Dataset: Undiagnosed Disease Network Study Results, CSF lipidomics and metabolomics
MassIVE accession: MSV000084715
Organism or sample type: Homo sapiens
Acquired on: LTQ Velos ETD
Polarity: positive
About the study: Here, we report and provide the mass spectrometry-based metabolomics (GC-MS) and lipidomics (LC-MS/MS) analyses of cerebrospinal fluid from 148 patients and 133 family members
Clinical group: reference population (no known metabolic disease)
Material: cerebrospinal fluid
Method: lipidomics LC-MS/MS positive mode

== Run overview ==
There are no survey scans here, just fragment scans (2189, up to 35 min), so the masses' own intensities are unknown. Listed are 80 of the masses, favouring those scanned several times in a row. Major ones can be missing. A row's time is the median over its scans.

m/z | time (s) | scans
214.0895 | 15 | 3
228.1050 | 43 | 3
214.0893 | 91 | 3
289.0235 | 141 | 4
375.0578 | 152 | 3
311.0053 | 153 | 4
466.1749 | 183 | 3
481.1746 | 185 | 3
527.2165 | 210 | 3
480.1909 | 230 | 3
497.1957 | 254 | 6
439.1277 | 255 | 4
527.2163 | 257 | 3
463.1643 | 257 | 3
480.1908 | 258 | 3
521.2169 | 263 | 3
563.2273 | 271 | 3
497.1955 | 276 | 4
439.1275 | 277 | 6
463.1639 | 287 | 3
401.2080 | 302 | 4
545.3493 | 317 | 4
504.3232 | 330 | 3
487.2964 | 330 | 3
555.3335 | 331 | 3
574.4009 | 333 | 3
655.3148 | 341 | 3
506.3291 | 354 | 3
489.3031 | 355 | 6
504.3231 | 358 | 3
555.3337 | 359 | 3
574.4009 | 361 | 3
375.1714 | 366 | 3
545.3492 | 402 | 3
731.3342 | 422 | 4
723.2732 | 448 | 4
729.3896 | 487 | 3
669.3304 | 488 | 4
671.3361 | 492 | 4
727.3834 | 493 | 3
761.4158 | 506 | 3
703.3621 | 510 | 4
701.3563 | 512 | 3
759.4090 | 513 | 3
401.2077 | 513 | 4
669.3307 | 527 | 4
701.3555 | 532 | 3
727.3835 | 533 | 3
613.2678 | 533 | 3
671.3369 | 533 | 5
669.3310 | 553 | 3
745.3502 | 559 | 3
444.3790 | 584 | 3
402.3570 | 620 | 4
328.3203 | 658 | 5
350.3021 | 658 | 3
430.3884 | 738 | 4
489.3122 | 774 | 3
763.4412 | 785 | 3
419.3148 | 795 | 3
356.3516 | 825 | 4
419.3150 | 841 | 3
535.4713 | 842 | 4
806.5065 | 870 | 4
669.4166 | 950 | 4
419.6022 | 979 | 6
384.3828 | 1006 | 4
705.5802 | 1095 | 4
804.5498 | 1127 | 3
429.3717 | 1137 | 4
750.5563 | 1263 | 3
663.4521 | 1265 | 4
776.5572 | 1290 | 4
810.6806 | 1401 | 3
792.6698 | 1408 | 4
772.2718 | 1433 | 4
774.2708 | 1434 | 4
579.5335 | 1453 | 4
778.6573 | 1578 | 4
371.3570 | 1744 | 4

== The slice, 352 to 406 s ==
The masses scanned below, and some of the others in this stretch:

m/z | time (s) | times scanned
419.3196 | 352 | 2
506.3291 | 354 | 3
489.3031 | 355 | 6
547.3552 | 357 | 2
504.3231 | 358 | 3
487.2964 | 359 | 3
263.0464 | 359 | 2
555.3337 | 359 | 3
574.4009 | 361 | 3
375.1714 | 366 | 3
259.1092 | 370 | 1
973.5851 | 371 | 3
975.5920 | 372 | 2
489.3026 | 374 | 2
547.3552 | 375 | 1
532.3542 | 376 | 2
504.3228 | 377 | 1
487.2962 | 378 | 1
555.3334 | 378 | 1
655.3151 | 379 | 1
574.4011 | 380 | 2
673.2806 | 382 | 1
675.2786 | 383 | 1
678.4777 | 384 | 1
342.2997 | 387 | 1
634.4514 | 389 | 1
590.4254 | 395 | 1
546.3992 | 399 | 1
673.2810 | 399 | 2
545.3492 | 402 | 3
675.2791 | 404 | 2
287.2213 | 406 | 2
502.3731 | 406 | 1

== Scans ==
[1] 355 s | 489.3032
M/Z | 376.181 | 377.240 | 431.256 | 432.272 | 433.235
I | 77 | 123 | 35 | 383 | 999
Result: Best ion formula, uncertain: C29H44O4P+. What was isolated is the M+2 isotope of that ion.

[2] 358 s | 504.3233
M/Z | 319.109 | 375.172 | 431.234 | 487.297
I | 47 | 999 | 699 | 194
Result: Best ion formula, uncertain: C29H47NO4P+. (p = 0.59).
Peaks: 487.297 = C29H44O4P+ (loss of NH3); 431.234 = C25H36O4P+ (loss of C4H11N); 375.172 = C21H28O4P+; 319.109 = C17H20O4P+
Structure candidates for C29H43O4P [M+NH4]+, most likely first: CC(C)(C)c1cc2c(c(C(C)(C)C)c1)OP(=O)(O)Oc1c(cc(C(C)(C)C)cc1C(C)(C)C)C2, p=0.47; none of these, p=0.53

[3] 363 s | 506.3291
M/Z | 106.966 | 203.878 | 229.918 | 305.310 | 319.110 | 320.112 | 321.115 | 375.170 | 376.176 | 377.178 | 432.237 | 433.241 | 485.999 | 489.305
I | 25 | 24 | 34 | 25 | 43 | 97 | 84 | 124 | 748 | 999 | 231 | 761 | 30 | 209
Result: Best ion formula, uncertain: C29H47NO4P+. What was isolated is the M+2 isotope of that ion.

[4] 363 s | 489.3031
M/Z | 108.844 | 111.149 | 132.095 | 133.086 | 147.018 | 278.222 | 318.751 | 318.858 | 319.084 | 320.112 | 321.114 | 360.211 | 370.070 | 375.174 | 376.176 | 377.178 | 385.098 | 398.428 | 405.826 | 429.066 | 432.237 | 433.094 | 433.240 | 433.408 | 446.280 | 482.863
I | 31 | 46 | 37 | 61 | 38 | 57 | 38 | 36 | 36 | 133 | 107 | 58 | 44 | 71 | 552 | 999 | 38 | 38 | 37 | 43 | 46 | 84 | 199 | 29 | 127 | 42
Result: Best ion formula, uncertain: C29H44O4P+. What was isolated is the M+2 isotope of that ion.

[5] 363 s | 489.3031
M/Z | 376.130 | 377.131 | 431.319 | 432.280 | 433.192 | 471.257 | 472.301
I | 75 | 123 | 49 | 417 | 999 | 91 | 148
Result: Best ion formula, uncertain: C29H44O4P+. What was isolated is the M+2 isotope of that ion.

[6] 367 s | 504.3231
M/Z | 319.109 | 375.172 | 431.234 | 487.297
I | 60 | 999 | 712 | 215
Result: Best ion formula, uncertain: C29H47NO4P+. (p = 0.59).
Peaks: 487.297 = C29H44O4P+ (loss of NH3); 431.234 = C25H36O4P+ (loss of C4H11N); 375.172 = C21H28O4P+; 319.109 = C17H20O4P+
Structure candidates for C29H43O4P [M+NH4]+, most likely first: CC(C)(C)c1cc2c(c(C(C)(C)C)c1)OP(=O)(O)Oc1c(cc(C(C)(C)C)cc1C(C)(C)C)C2, p=0.47; none of these, p=0.53

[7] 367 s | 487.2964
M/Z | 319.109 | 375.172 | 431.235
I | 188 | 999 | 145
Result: [M+H]+ of C29H43O4P; best candidate, uncertain: CC(C)(C)c1cc2c(c(C(C)(C)C)c1)OP(=O)(O)Oc1c(cc(C(C)(C)C)cc1C(C)(C)C)C2. (p = 0.54). Likely class: Organic phosphoric acids and derivatives.
Peaks: 431.235 = C25H36O4P+ (loss of C4H8); 375.172 = C21H28O4P+; 319.109 = C17H20O4P+
Structure candidates for C29H43O4P [M+H]+, most likely first: CC(C)(C)c1cc2c(c(C(C)(C)C)c1)OP(=O)(O)Oc1c(cc(C(C)(C)C)cc1C(C)(C)C)C2, p=0.54; CC(C)(C)c1ccc2c(C(C)(C)C)c1Cc1c(C(C)(C)C)ccc(c1C(C)(C)C)OP(=O)(O)O2, p=0.04; COP1(=O)Oc2c(cc(C(C)(C)C)cc2C(C)(C)C)-c2cc(C(C)(C)C)cc(C(C)(C)C)c2O1, p=0.04; CC(C)(C)c1cc2c(c(C(C)(C)C)c1)Cc1c(cc(C(C)(C)C)cc1C(C)(C)C)OP(=O)(O)O2, p=0.04; none of these, p=0.34

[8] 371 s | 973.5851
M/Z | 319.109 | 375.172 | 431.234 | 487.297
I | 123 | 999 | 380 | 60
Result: Best ion formula, uncertain: C58H87O8P2+. (p = 0.83).
Peaks: 487.297 = C29H44O4P+; 431.234 = C25H36O4P+; 375.172 = C21H28O4P+; 319.109 = C17H20O4P+

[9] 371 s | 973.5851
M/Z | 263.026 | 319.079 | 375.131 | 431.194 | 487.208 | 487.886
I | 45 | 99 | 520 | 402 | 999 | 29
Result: Best ion formula, uncertain: C58H87O8P2+. This scan alone may not settle the call.

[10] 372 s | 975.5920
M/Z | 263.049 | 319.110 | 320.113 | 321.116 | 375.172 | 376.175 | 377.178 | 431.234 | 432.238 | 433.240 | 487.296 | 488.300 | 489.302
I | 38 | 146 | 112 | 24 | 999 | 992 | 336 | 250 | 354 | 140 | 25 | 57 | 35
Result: Best ion formula, uncertain: C58H87O8P2+. What was isolated is the M+2 isotope of that ion. (p = 0.76)

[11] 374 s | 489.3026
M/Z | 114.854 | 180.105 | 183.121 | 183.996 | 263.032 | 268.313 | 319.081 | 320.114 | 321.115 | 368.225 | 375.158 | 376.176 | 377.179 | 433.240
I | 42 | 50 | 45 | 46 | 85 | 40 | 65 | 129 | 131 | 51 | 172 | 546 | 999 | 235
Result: Best ion formula, uncertain: C29H44O4P+. What was isolated is the M+2 isotope of that ion.

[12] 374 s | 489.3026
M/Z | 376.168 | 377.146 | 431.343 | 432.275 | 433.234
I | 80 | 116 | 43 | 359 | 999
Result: Best ion formula, uncertain: C29H44O4P+. What was isolated is the M+2 isotope of that ion.

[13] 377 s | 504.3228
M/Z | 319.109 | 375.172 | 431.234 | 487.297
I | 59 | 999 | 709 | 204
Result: Best ion formula, uncertain: C29H47NO4P+. (p = 0.59).
Peaks: 487.297 = C29H44O4P+ (loss of NH3); 431.234 = C25H36O4P+ (loss of C4H11N); 375.172 = C21H28O4P+; 319.109 = C17H20O4P+
Structure candidates for C29H43O4P [M+NH4]+, most likely first: CC(C)(C)c1cc2c(c(C(C)(C)C)c1)OP(=O)(O)Oc1c(cc(C(C)(C)C)cc1C(C)(C)C)C2, p=0.47; none of these, p=0.53

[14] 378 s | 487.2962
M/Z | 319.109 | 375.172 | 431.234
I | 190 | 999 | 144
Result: [M+H]+ of C29H43O4P; best candidate, uncertain: CC(C)(C)c1cc2c(c(C(C)(C)C)c1)OP(=O)(O)Oc1c(cc(C(C)(C)C)cc1C(C)(C)C)C2. (p = 0.54). Likely class: Organic phosphoric acids and derivatives.
Peaks: 431.234 = C25H36O4P+ (loss of C4H8); 375.172 = C21H28O4P+; 319.109 = C17H20O4P+
Structure candidates for C29H43O4P [M+H]+, most likely first: CC(C)(C)c1cc2c(c(C(C)(C)C)c1)OP(=O)(O)Oc1c(cc(C(C)(C)C)cc1C(C)(C)C)C2, p=0.54; CC(C)(C)c1ccc2c(C(C)(C)C)c1Cc1c(C(C)(C)C)ccc(c1C(C)(C)C)OP(=O)(O)O2, p=0.04; COP1(=O)Oc2c(cc(C(C)(C)C)cc2C(C)(C)C)-c2cc(C(C)(C)C)cc(C(C)(C)C)c2O1, p=0.04; CC(C)(C)c1cc2c(c(C(C)(C)C)c1)Cc1c(cc(C(C)(C)C)cc1C(C)(C)C)OP(=O)(O)O2, p=0.04; none of these, p=0.34

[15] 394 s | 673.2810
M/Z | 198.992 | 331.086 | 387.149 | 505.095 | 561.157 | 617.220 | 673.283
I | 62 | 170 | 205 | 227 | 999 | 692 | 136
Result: Candidate ion formulas, none certain: C33H46NaO13+, score 0.61. If right, neutral C33H46O13, [M+Na]+. Assuming C33H46NaO13+: peaks explained: 617.220 C29H38NaO13+, 561.157 C25H30NaO13+, 505.095 C21H22NaO13+, 387.149 C14H27O12+, 331.086 C10H19O12+. Losses from the precursor: C4H8 to 617.220.

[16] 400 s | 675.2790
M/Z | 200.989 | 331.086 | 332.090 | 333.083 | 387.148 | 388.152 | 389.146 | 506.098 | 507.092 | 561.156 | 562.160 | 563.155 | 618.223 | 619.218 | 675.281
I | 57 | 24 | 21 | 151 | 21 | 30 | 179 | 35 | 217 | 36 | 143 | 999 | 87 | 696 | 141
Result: Losses from the precursor: C4H8 to 619.218.

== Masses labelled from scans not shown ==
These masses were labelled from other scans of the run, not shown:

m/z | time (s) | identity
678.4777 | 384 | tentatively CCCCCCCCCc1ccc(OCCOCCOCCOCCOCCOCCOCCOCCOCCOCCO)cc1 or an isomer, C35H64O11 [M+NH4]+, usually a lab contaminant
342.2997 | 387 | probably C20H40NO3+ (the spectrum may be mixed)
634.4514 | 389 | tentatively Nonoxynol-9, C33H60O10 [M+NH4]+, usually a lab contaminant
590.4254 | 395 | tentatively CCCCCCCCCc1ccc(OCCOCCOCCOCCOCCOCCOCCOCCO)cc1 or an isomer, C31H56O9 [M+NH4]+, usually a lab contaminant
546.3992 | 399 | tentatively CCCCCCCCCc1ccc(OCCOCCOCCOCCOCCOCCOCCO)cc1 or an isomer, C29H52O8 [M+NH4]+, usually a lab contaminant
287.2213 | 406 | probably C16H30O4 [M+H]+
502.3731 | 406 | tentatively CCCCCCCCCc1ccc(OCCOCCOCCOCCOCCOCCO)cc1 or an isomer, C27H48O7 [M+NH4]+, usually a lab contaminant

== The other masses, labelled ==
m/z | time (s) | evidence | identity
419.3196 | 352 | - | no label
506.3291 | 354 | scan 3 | perhaps an isotope peak of C29H47NO4P+
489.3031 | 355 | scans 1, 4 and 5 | perhaps an isotope peak of C29H44O4P+
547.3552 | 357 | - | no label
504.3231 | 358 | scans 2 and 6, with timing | probably [M+NH4]+ of the molecule that gives 487.2964 (C29H43O4P), usually a lab contaminant
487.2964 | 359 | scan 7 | tentatively CC(C)(C)c1cc2c(c(C(C)(C)C)c1)OP(=O)(O)Oc1c(cc(C(C)(C)C)cc1C(C)(C)C)C2, C29H43O4P [M+H]+, usually a lab contaminant
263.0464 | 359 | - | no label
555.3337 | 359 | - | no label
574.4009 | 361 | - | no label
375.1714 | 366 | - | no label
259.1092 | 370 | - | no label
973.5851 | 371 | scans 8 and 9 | tentatively C58H87O8P2+
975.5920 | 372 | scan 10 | perhaps an isotope peak of C58H87O8P2+
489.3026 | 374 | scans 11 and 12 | perhaps an isotope peak of C29H44O4P+
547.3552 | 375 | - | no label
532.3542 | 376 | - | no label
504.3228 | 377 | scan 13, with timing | probably [M+NH4]+ of the molecule that gives 487.2962 (C29H43O4P), usually a lab contaminant
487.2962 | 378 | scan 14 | tentatively CC(C)(C)c1cc2c(c(C(C)(C)C)c1)OP(=O)(O)Oc1c(cc(C(C)(C)C)cc1C(C)(C)C)C2, C29H43O4P [M+H]+, usually a lab contaminant
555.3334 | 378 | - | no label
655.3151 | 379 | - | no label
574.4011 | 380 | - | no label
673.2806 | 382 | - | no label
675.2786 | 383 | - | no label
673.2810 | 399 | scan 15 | no label
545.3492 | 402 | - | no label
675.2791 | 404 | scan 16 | no label

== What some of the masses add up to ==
- At 359 s, 2 masses probably come from one molecule, tentatively CC(C)(C)c1cc2c(c(C(C)(C)C)c1)OP(=O)(O)Oc1c(cc(C(C)(C)C)cc1C(C)(C)C)C2 (C29H43O4P), usually a lab contaminant: 487.2964 [M+H]+ and 504.3231 [M+NH4]+.
- At 378 s, 2 masses probably come from one molecule, tentatively CC(C)(C)c1cc2c(c(C(C)(C)C)c1)OP(=O)(O)Oc1c(cc(C(C)(C)C)cc1C(C)(C)C)C2 (C29H43O4P), usually a lab contaminant: 487.2962 [M+H]+ and 504.3228 [M+NH4]+.